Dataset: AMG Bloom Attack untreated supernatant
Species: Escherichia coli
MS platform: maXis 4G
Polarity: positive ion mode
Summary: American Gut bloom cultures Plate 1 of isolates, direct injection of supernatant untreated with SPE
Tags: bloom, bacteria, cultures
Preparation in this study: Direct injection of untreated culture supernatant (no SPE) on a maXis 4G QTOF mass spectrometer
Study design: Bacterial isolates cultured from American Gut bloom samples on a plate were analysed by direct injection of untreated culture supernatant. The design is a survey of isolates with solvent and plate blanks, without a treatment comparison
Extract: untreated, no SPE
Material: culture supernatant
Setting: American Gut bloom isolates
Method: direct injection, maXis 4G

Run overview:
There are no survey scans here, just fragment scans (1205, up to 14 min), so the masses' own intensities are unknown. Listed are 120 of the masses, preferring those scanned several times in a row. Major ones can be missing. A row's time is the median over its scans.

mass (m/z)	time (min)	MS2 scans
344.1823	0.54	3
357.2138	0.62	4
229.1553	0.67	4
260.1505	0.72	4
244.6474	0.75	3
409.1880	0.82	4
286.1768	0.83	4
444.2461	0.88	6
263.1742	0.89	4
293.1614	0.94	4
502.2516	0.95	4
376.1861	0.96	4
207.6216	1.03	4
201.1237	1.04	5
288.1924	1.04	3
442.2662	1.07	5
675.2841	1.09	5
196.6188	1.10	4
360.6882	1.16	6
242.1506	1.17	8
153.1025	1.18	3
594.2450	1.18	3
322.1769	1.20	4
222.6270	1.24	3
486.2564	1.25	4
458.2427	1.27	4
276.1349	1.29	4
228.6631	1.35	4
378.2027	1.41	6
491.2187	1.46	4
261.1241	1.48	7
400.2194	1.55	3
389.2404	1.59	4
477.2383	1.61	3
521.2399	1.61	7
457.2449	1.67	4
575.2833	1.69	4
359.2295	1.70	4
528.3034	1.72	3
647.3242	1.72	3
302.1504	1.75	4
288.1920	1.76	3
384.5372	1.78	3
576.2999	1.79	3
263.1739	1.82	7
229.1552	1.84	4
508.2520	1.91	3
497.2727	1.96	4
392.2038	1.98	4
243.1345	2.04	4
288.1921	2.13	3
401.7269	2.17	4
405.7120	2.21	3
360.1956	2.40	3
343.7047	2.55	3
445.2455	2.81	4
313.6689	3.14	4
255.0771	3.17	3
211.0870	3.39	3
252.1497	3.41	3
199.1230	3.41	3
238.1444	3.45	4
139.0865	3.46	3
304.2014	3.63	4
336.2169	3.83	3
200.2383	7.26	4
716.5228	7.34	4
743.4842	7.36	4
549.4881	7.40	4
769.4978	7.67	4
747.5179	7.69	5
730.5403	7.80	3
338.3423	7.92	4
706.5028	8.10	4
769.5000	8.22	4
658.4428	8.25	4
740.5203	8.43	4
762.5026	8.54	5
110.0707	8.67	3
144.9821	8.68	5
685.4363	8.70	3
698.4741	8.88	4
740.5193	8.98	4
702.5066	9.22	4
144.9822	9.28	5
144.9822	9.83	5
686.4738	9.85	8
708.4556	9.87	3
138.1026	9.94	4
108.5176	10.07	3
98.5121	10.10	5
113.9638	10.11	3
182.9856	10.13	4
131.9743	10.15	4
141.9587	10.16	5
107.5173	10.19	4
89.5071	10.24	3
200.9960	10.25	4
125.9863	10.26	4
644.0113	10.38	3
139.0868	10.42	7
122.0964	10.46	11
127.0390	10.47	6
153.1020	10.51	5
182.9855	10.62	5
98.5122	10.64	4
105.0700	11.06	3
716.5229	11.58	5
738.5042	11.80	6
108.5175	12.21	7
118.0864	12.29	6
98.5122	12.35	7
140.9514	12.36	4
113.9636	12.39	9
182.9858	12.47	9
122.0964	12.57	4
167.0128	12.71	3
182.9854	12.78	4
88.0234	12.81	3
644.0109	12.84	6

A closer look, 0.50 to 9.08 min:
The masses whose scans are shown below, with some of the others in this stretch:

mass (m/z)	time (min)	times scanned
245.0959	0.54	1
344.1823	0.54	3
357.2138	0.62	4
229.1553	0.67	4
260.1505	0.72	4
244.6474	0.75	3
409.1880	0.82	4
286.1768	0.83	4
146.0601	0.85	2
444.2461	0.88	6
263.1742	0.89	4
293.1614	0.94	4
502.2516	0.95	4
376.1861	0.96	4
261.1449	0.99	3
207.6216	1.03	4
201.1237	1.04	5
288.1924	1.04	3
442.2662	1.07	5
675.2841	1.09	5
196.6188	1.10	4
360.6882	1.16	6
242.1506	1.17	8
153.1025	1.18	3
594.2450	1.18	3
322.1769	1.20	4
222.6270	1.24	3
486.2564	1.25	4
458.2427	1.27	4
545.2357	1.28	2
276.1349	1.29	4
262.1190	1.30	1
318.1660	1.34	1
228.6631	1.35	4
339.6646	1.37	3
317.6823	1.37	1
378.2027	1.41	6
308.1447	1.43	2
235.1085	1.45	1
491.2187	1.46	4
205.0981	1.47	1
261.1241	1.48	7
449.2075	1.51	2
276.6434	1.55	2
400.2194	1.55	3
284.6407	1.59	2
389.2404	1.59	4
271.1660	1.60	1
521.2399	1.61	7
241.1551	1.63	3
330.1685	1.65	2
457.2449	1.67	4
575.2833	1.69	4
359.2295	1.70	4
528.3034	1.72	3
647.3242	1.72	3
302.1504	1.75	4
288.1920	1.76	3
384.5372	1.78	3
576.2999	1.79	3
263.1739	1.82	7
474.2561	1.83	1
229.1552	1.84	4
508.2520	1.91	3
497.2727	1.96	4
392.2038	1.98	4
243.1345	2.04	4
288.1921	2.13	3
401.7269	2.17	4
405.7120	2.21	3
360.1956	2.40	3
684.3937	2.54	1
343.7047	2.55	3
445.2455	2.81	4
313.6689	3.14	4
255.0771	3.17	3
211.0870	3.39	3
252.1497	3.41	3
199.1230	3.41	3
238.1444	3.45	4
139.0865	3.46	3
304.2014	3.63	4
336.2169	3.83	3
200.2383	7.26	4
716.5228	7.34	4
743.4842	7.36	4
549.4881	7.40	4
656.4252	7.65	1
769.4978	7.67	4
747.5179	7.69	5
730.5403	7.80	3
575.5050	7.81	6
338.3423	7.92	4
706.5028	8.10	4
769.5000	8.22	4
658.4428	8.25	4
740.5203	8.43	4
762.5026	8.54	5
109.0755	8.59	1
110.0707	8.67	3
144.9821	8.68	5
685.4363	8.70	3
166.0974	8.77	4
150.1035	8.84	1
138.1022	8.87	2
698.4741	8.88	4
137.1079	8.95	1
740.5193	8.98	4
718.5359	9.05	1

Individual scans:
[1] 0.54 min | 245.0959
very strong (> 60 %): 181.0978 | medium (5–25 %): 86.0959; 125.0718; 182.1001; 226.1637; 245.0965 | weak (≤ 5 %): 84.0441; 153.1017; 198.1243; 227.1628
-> Composition C10H17N2O3S+; not identified further. Class: Carboxylic acids and derivatives.
Peak assignments: 245.0965 = precursor; 181.0978 = C9H13N2O2+ (CH4OS lost); 125.0718 = C6H9N2O+ (C4H8O2S lost); 86.0959 = C5H12N+ (C5H5NO3S lost)

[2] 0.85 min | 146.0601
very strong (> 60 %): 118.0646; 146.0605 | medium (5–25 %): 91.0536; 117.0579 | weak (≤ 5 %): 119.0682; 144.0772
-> Composition C9H8NO+; not identified further.
Peak assignments: 146.0605 = precursor; 118.0646 = C8H8N+ (CO lost); 117.0579 = C8H7N+•; 91.0536 = C7H7+ (C2HNO lost)

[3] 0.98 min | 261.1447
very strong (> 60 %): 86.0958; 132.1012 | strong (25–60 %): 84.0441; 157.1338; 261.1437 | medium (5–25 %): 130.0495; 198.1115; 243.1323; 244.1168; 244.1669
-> Tentative: gamma-Glutamylleucine (C11H20N2O5, [M+H]+), CC(C)CC(NC(=O)CCC(N)C(=O)O)C(=O)O, or a close isomer.
Peak assignments: 261.1437 = precursor; 244.1168 = C11H18NO5+ (NH3 lost); 198.1115 = C10H16NO3+ (CH5NO2 lost); 132.1012 = C6H14NO2+ (C5H7NO3 lost); 130.0495 = C5H8NO3+ (C6H13NO2 lost); 86.0958 = C5H12N+ (C6H9NO5 lost); 84.0441 = C4H6NO+ (C7H15NO4 lost)

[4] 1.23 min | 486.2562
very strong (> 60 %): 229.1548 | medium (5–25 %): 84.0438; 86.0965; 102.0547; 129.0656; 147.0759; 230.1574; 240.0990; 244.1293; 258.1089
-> Ion C21H36N5O8+, likely [M+H]+ of C21H35N5O8; structure open.
Peak assignments: 258.1089 = C10H16N3O5+; 244.1293 = C10H18N3O4+; 240.0990 = C10H14N3O4+; 229.1548 = C11H21N2O3+; 147.0759 = C5H11N2O3+; 129.0656 = C5H9N2O2+; 102.0547 = C4H8NO2+; 86.0965 = C5H12N+; 84.0438 = C4H6NO+

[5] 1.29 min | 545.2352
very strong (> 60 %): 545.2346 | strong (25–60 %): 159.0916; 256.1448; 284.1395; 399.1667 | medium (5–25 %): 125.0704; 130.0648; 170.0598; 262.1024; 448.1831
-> Ion C25H33N6O8+, likely [M+H]+ of C25H32N6O8; structure open. Class: Polypeptides.
Peak assignments: 545.2346 = precursor; 448.1831 = C20H26N5O7+ (C5H7NO lost); 399.1667 = C20H23N4O5+ (C5H10N2O3 lost); 284.1395 = C16H18N3O2+; 256.1448 = C15H18N3O+; 170.0598 = C11H8NO+; 159.0916 = C10H11N2+; 130.0648 = C9H8N+; 125.0704 = C6H9N2O+
Ranked candidates for C25H32N6O8 [M+H]+: NC(=O)CCC(NC(=O)C(CC(=O)O)NC(=O)C(Cc1c[nH]c2ccccc12)NC(=O)C1CCCN1)C(=O)O (in silico), p=21%; not listed, p=79%

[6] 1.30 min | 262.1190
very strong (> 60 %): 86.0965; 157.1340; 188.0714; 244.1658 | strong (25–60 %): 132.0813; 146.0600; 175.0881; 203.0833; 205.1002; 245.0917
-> Ion C13H16N3O3+, likely [M+H]+ of C13H15N3O3; structure open.
Peak assignments: 245.0917 = C13H13N2O3+ (NH3 lost); 188.0714 = C11H10NO2+ (C2H6N2O lost); 146.0600 = C9H8NO+ (C4H8N2O2 lost); 132.0813 = C9H10N+ (C4H6N2O3 lost); 86.0965 = C5H12N+ (C8H4N2O3 lost)
Ranked candidates for C13H15N3O3 [M+H]+: Glycyl-tryptophan, NCC(=O)NC(Cc1c[nH]c2ccccc12)C(=O)O, p=25%; Trp-gly, NC(Cc1c[nH]c2ccccc12)C(=O)NCC(=O)O, p=6%; not listed, p=69%

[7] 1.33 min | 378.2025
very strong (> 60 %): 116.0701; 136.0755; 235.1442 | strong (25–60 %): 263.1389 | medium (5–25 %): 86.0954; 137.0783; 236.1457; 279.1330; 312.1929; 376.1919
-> [M+H]+ of C19H27N3O5; a weak lead is Tyr-Val-Pro, CC(C)C(NC(=O)C(N)Cc1ccc(O)cc1)C(=O)N1CCCC1C(=O)O or something close to it.
Peak assignments: 312.1929 = C15H26N3O4+ (C4H2O lost); 279.1330 = C14H19N2O4+ (C5H9NO lost); 263.1389 = C14H19N2O3+ (C5H9NO2 lost); 235.1442 = C13H19N2O2+ (C6H9NO3 lost); 136.0755 = C8H10NO+; 116.0701 = C5H10NO2+

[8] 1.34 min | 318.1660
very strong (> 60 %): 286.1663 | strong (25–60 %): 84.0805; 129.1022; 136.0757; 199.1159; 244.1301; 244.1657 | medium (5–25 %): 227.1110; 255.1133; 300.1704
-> Tentative composition C13H24N3O6+. This spectrum alone may not be enough to confirm it.
Peak assignments: 244.1657 = C11H22N3O3+ (C2H2O3 lost); 244.1301 = C10H18N3O4+ (C3H6O2 lost); 136.0757 = C8H10NO+ (C5H14N2O5 lost); 129.1022 = C6H13N2O+ (C7H11NO5 lost); 84.0805 = C5H10N+
Ranked candidates for C13H23N3O6 [M+H]+: CC(N)C(=O)NC(CCC(=O)NC(C(=O)O)C(C)C)C(=O)O (in silico), p=11%; Ala-Glu-Val, CC(N)C(=O)NC(CCC(=O)O)C(=O)NC(C(=O)O)C(C)C, p=3%; not listed, p=86%

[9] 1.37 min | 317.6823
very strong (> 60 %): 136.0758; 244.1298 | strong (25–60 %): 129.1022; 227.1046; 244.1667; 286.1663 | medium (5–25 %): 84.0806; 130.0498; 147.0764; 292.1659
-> By mass alone: 84.0806 C5H10N+. No formula scored well. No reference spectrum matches.

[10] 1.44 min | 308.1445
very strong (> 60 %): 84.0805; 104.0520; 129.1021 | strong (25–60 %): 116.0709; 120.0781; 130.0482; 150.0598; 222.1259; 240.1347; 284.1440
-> By mass alone: 116.0709 C5H10NO2+, 84.0805 C5H10N+. No formula scored well. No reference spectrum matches.

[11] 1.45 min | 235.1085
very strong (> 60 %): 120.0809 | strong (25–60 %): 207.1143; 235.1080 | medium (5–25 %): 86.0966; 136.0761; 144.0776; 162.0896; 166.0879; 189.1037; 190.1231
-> Composition C12H15N2O3+; not identified further.
Peak assignments: 235.1080 = precursor; 207.1143 = C11H15N2O2+ (CO lost); 136.0761 = C8H10NO+ (C4H5NO2 lost); 120.0809 = C8H10N+ (C4H5NO3 lost)
Ranked candidates: Ser-phe, NC(CO)C(=O)NC(Cc1ccccc1)C(=O)O as [M+H-H2O]+, p=22%; CYCLO(-PHE-SER), O=C1NC(Cc2ccccc2)C(=O)NC1CO as [M+H]+, p=16%; not listed, p=62%

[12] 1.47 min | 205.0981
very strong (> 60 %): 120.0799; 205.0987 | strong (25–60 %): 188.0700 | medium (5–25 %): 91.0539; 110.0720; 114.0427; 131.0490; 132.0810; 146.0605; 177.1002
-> Composition C11H13N2O2+; not identified further.
Peak assignments: 205.0987 = precursor; 188.0700 = C11H10NO2+ (NH3 lost); 146.0605 = C9H8NO+ (C2H5NO lost); 132.0810 = C9H10N+ (C2H3NO2 lost); 131.0490 = C9H7O+ (C2H6N2O lost); 120.0799 = C8H10N+ (C3H3NO2 lost); 91.0539 = C7H7+ (C4H6N2O2 lost)
Ranked candidates for C11H12N2O2 [M+H]+: O=C1CNC(=O)C(Cc2ccccc2)N1, p=25%; not listed, p=75%

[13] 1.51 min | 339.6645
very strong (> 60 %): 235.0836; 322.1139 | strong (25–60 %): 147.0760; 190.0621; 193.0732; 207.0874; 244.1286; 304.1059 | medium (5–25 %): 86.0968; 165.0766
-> By mass alone: 86.0968 C5H12N+. No formula scored well. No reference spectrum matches.

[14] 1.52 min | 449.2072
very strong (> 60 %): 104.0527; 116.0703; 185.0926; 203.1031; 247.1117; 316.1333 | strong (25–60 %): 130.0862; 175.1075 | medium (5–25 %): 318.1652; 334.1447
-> Likely CSCCC(NC(=O)C(NC(=O)C(N)C(C)O)C(C)O)C(=O)N1CCCC1C(=O)O or a close isomer (C18H32N4O7S, [M+H]+).
Peak assignments: 334.1447 = C13H24N3O5S+ (C5H9NO2 lost); 316.1333 = C13H22N3O4S+ (C5H11NO3 lost); 247.1117 = C10H19N2O3S+; 203.1031 = C8H15N2O4+; 185.0926 = C8H13N2O3+; 175.1075 = C7H15N2O3+; 130.0862 = C6H12NO2+; 116.0703 = C5H10NO2+; 104.0527 = C4H10NS+

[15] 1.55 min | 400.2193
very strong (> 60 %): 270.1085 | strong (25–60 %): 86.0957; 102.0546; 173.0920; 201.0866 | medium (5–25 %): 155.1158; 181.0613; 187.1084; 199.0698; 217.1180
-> Ion C17H30N5O6+, likely [M+H]+ of C17H29N5O6; structure open.
Peak assignments: 270.1085 = C11H16N3O5+ (C6H14N2O lost); 217.1180 = C9H17N2O4+ (C8H13N3O2 lost); 201.0866 = C8H13N2O4+ (C9H17N3O2 lost); 199.0698 = C6H9N5O3+•; 187.1084 = C8H15N2O3+; 181.0613 = C8H9N2O3+; 173.0920 = C7H13N2O3+; 102.0546 = C4H8NO2+; 86.0957 = C5H12N+

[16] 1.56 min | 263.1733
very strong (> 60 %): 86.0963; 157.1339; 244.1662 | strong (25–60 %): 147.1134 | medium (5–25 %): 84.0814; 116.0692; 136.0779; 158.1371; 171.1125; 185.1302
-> By mass alone: 86.0963 C5H12N+, 84.0814 C5H10N+. No formula scored well. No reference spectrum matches.

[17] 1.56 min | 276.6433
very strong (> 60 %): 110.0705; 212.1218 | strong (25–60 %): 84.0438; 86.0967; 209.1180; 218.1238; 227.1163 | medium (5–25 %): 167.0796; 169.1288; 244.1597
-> No formula scored well. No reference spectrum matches.

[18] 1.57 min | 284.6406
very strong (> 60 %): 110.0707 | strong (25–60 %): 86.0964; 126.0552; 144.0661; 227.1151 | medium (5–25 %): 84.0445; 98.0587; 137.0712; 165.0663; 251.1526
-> By mass alone: 84.0445 C4H6NO+. No formula scored well. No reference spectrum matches.

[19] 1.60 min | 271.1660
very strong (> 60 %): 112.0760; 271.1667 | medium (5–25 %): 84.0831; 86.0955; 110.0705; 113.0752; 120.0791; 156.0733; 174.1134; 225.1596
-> Ion C13H23N2O4+, likely [M+H]+ of C13H22N2O4; structure open. Class: Carboxylic acids and derivatives.
Peak assignments: 271.1667 = precursor; 225.1596 = C12H21N2O2+ (CH2O2 lost); 174.1134 = C8H16NO3+ (C5H7NO lost); 112.0760 = C6H10NO+ (C7H13NO3 lost); 86.0955 = C5H12N+ (C8H11NO4 lost)

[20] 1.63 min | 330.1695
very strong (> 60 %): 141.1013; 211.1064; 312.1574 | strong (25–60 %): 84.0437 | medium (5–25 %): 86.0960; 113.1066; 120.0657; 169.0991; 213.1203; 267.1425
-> Tentative composition C19H24NO4+. A better scan would help confirm this. Much of the strong signal is not assigned to this ion.

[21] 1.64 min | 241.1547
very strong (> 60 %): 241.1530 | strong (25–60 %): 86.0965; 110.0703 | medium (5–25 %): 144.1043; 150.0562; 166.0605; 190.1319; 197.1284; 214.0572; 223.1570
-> By mass alone: 86.0965 C5H12N+. No formula scored well. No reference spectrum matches.

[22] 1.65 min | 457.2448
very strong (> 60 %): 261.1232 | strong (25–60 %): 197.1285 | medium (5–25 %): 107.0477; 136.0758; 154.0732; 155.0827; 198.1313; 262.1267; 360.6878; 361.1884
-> [M+H]+ of C24H32N4O5; a weak lead is Mabetailiamide, CC(C)C1NC(=O)C2CCCN2C(=O)C(Cc2ccc(O)cc2)NC(=O)C2CCCN2C1=O or something close to it.
Peak assignments: 361.1884 = C18H25N4O4+ (C6H8O lost); 261.1232 = C14H17N2O3+ (C10H16N2O2 lost); 197.1285 = C10H17N2O2+; 155.0827 = C7H11N2O2+; 136.0758 = C8H10NO+

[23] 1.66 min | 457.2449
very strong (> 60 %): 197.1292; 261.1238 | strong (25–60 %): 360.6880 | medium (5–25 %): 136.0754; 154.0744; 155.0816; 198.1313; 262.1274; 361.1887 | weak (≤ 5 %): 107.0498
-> [M+H]+ of C24H32N4O5; a weak lead is Mabetailiamide, CC(C)C1NC(=O)C2CCCN2C(=O)C(Cc2ccc(O)cc2)NC(=O)C2CCCN2C1=O or something close to it.
Peak assignments: 261.1238 = C14H17N2O3+ (C10H16N2O2 lost); 197.1292 = C10H17N2O2+; 155.0816 = C7H11N2O2+; 136.0754 = C8H10NO+; 107.0498 = C7H7O+

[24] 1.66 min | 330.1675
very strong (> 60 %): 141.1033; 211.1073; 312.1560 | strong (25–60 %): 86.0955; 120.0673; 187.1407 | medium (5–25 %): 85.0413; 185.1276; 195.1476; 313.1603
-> Tentative composition C14H24N3O6+. A better scan would help confirm this.
Peak assignments: 312.1560 = C14H22N3O5+ (H2O lost); 211.1073 = C10H15N2O3+ (C4H9NO3 lost); 185.1276 = C9H17N2O2+ (C5H7NO4 lost); 141.1033 = C7H13N2O+ (C7H11NO5 lost); 120.0673 = C7H8N2+•; 86.0955 = C5H12N+

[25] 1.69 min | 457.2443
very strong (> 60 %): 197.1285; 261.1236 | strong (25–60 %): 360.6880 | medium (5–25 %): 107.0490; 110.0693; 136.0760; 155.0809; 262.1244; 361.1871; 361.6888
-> [M+H]+ of C24H32N4O5; a weak lead is Mabetailiamide, CC(C)C1NC(=O)C2CCCN2C(=O)C(Cc2ccc(O)cc2)NC(=O)C2CCCN2C1=O or something close to it.
Peak assignments: 361.1871 = C18H25N4O4+ (C6H8O lost); 261.1236 = C14H17N2O3+ (C10H16N2O2 lost); 197.1285 = C10H17N2O2+; 155.0809 = C7H11N2O2+; 136.0760 = C8H10NO+; 107.0490 = C7H7O+

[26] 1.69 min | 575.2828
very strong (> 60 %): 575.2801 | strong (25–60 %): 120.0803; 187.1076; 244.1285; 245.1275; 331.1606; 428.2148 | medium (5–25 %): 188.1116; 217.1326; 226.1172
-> Ion C27H39N6O8+, likely [M+H]+ of C27H38N6O8; structure open.
Peak assignments: 575.2801 = precursor; 428.2148 = C18H30N5O7+ (C9H9NO lost); 331.1606 = C13H23N4O6+; 244.1285 = C10H18N3O4+; 187.1076 = C8H15N2O3+; 120.0803 = C8H10N+
Ranked candidates for C27H38N6O8 [M+H]+: NC(=O)CCC(NC(=O)C1CCCN1C(=O)C1CCCN1C(=O)C(N)Cc1ccccc1)C(=O)NC(CO)C(=O)O, p=18%; CC(NC(=O)C1CCCN1C(=O)CNC(=O)C(CO)NC(=O)C1CCCN1C(=O)C(N)Cc1ccccc1)C(=O)O (in silico), p=4%; not listed, p=78%

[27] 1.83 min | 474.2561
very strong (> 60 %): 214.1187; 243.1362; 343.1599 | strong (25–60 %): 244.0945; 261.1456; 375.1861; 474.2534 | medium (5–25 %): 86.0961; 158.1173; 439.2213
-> Ion C20H36N5O8+, likely [M+H]+ of C20H35N5O8; structure open.
Peak assignments: 474.2534 = precursor; 439.2213 = C20H31N4O7+ (H2O + NH3 lost); 375.1861 = C15H27N4O7+ (C5H9NO lost); 343.1599 = C14H23N4O6+ (C6H13NO2 lost); 261.1456 = C11H21N2O5+; 243.1362 = C14H17N3O+•; 214.1187 = C9H16N3O3+; 158.1173 = C8H16NO2+; 86.0961 = C5H12N+

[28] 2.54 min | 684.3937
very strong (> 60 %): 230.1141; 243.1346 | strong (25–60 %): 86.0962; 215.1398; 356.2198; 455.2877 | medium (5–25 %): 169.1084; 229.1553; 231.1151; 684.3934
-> Ion C31H54N7O10+, likely [M+H]+ of C31H53N7O10; structure open.
Peak assignments: 684.3934 = precursor; 229.1553 = C11H21N2O3+; 215.1398 = C10H19N2O3+; 169.1084 = C7H13N4O+; 86.0962 = C5H12N+

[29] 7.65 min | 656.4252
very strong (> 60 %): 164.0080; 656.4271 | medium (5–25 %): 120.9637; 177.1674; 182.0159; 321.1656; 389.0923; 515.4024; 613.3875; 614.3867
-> Ion C33H64NNaO8P+, likely [M+Na]+ of C33H64NO8P; structure open. Class: Glycerophospholipids.
Peak assignments: 656.4271 = precursor; 613.3875 = C31H59NaO8P+ (C2H5N lost); 164.0080 = C2H8NNaO4P+

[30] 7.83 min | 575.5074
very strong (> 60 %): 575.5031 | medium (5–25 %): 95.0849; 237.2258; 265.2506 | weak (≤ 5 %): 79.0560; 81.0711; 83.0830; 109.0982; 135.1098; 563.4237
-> Tentative composition C37H67O4+. A better scan would help confirm this.

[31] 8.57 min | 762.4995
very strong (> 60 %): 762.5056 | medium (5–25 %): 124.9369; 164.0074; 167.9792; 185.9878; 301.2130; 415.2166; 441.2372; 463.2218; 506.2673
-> No formula scored well. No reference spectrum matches.

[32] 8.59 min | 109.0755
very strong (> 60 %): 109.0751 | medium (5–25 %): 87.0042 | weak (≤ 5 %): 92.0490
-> Composition C6H9N2+; not identified further. A better scan would help confirm this.

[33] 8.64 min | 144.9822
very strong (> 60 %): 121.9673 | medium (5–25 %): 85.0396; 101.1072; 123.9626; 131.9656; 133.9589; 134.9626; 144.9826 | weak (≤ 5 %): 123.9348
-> Likely inorganic or metal-containing ion.

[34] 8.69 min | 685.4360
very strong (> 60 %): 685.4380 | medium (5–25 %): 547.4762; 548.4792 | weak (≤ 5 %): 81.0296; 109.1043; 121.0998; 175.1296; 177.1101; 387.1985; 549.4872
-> No formula scored well. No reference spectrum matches.

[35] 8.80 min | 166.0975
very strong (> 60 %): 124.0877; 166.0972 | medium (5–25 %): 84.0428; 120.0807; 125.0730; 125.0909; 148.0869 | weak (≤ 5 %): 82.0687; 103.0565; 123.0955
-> Ion C8H12N3O+, likely [M+H]+ of C8H11N3O; structure open. A better scan would help confirm this.
Peak assignments: 166.0972 = precursor; 148.0869 = C8H10N3+ (H2O lost); 124.0877 = C6H10N3+ (C2H2O lost)
Ranked candidates for C8H11N3O [M+H]+: N-(2,5-dimethylpyrimidin-4-yl)acetamide, CC(=O)Nc1nc(C)ncc1C (in silico), p=7%; CC(=O)Nc1cnc(C)nc1C (in silico), p=3%; CC(=O)Nc1nc(C)cnc1C (in silico), p=3%; not listed, p=87%

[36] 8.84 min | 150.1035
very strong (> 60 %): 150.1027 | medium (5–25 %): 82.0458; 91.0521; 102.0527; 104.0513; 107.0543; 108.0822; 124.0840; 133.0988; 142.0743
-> Tentative composition C8H12N3+. A better scan would help confirm this.

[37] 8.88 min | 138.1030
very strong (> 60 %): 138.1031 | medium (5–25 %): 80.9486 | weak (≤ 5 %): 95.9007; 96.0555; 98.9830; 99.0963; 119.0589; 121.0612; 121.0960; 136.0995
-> Ion C7H12N3+, likely [M+H]+ of C7H11N3; structure open.

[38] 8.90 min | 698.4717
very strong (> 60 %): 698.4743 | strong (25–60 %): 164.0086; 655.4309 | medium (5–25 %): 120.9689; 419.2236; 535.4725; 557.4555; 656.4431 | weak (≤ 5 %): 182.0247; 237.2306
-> Probably PE 31:1, C36H70NO8P, as [M+Na]+.
Peak assignments: 698.4743 = precursor; 655.4309 = C34H65NaO8P+ (C2H5N lost); 557.4555 = C34H62NaO4+ (C2H8NO4P lost); 164.0086 = C2H8NNaO4P+; 120.9689 = C2H2O4P+

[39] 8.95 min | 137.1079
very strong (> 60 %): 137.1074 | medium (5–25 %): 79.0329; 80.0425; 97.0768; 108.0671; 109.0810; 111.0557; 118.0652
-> Ion C8H13N2+, likely [M+H]+ of C8H12N2; structure open.

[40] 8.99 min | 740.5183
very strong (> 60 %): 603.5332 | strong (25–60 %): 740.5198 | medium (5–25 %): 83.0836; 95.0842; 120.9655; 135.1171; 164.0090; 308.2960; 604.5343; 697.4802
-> A weak lead: PE 34:1, C39H76NO8P, [M+Na]+. Another ion of the same compound would help confirm this.
Peak assignments: 740.5198 = precursor; 697.4802 = C37H71NaO8P+ (C2H5N lost); 603.5332 = C37H72NaO4+ (C2H4NO4P lost); 308.2960 = C20H38NO+; 164.0090 = C2H8NNaO4P+; 135.1171 = C10H15+

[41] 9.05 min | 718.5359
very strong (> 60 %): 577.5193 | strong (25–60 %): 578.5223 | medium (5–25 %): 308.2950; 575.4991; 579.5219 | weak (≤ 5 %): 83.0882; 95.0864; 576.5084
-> Comes out with scan 40, and together they fit one molecule, C39H76NO8P, as [M+Na]+ there and [M+H]+ here. phosphatidylethanolamine; PE 34:1; C39H76NO8P; [M+H]+.
Peak assignments: 577.5193 = C37H69O4+ (C2H8NO4P lost); 308.2950 = C20H38NO+

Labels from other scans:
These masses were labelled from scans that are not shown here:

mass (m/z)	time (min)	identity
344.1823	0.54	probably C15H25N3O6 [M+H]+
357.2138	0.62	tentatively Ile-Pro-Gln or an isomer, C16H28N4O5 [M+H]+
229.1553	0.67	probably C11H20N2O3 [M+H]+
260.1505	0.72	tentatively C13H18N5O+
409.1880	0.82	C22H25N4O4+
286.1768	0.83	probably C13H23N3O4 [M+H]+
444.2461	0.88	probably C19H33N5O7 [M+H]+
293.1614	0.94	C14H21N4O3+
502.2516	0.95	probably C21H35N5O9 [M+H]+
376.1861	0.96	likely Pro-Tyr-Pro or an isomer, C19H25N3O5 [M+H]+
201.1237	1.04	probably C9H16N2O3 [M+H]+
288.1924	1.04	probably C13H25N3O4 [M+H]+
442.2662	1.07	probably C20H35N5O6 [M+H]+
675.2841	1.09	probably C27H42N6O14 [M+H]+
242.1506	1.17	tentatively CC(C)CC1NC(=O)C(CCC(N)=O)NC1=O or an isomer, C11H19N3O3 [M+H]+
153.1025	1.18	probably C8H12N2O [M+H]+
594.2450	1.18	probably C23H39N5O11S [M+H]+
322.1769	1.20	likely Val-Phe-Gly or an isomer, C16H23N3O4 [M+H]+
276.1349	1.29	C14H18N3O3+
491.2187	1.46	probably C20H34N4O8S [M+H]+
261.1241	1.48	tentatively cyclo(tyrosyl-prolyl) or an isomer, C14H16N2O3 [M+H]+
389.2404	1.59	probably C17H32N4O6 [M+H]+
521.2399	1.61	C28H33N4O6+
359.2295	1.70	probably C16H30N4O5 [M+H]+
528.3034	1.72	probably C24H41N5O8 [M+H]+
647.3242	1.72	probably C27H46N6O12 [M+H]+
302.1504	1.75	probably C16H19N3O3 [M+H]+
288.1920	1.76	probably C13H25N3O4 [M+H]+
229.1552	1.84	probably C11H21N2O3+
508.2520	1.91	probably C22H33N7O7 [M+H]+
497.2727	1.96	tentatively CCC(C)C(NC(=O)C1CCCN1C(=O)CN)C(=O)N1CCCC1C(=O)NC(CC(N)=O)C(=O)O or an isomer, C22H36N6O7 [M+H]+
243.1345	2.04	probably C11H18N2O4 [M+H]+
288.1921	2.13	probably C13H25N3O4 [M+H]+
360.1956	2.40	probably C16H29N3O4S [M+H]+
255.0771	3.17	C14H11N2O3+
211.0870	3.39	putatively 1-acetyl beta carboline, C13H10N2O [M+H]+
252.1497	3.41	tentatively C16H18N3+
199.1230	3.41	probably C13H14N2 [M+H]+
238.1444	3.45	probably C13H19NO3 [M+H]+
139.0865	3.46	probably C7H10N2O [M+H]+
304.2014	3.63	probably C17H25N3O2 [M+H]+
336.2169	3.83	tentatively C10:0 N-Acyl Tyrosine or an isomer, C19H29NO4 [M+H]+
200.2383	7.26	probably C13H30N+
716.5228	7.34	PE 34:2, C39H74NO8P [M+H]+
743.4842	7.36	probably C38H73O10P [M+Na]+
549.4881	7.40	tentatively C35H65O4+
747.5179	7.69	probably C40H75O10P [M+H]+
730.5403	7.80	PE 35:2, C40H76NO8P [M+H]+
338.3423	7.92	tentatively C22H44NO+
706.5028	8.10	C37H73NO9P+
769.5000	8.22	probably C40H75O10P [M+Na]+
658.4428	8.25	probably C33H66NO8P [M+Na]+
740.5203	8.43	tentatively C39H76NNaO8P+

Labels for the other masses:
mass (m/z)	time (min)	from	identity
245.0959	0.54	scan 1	C10H17N2O3S+
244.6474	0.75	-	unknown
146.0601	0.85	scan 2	C9H8NO+
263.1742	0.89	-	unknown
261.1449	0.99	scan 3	tentatively gamma-Glutamylleucine or an isomer, C11H20N2O5 [M+H]+
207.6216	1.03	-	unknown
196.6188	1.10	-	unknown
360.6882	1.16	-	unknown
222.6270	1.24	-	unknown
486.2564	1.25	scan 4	probably C21H35N5O8 [M+H]+
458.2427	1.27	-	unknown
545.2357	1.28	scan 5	probably C25H32N6O8 [M+H]+
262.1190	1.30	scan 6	probably C13H15N3O3 [M+H]+
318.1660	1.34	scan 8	tentatively C13H24N3O6+
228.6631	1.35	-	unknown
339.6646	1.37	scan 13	unknown
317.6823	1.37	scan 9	unknown
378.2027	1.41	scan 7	tentatively Tyr-Val-Pro or an isomer, C19H27N3O5 [M+H]+
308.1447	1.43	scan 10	unknown
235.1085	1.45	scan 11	C12H15N2O3+
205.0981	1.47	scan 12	C11H13N2O2+
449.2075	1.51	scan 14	likely CSCCC(NC(=O)C(NC(=O)C(N)C(C)O)C(C)O)C(=O)N1CCCC1C(=O)O or an isomer, C18H32N4O7S [M+H]+
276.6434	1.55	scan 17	unknown
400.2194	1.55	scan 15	probably C17H29N5O6 [M+H]+
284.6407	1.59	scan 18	unknown
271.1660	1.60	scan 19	probably C13H22N2O4 [M+H]+
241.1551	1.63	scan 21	unknown
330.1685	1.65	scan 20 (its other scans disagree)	tentatively C19H24NO4+ (the spectrum may be mixed)
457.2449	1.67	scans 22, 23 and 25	tentatively Mabetailiamide or an isomer, C24H32N4O5 [M+H]+
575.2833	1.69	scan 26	probably C27H38N6O8 [M+H]+
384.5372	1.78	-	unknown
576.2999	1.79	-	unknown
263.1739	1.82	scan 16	unknown
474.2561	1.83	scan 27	probably C20H35N5O8 [M+H]+
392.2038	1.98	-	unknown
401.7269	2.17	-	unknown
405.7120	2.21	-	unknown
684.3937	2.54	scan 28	probably C31H53N7O10 [M+H]+
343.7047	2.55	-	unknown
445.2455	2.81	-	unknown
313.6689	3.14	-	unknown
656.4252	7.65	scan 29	probably C33H64NO8P [M+Na]+
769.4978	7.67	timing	probably [M+Na]+ of the molecule that gives 747.5179 (C40H75O10P)
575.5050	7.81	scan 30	tentatively C37H67O4+
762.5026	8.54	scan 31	unknown
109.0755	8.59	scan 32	probably C6H9N2+
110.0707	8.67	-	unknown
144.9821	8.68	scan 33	probably an inorganic or metal-containing ion
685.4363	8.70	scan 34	unknown
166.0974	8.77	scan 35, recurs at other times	probably C8H11N3O [M+H]+ (perhaps background, or a peak's tail)
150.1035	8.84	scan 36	tentatively C8H12N3+
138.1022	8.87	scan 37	probably C7H11N3 [M+H]+
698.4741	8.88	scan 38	likely PE 31:1, C36H70NO8P [M+Na]+
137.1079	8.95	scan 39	probably C8H12N2 [M+H]+
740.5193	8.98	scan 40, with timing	probably [M+Na]+ of the molecule that gives 718.5359 (PE 34:1)
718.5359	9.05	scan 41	PE 34:1, C39H76NO8P [M+H]+

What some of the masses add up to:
- At 7.69 min, 2 masses probably come from one molecule, C40H75O10P: 747.5179 [M+H]+ and 769.4978 [M+Na]+.
- At 9.05 min, 2 masses probably come from one molecule, PE 34:1 (C39H76NO8P): 718.5359 [M+H]+ and 740.5193 [M+Na]+.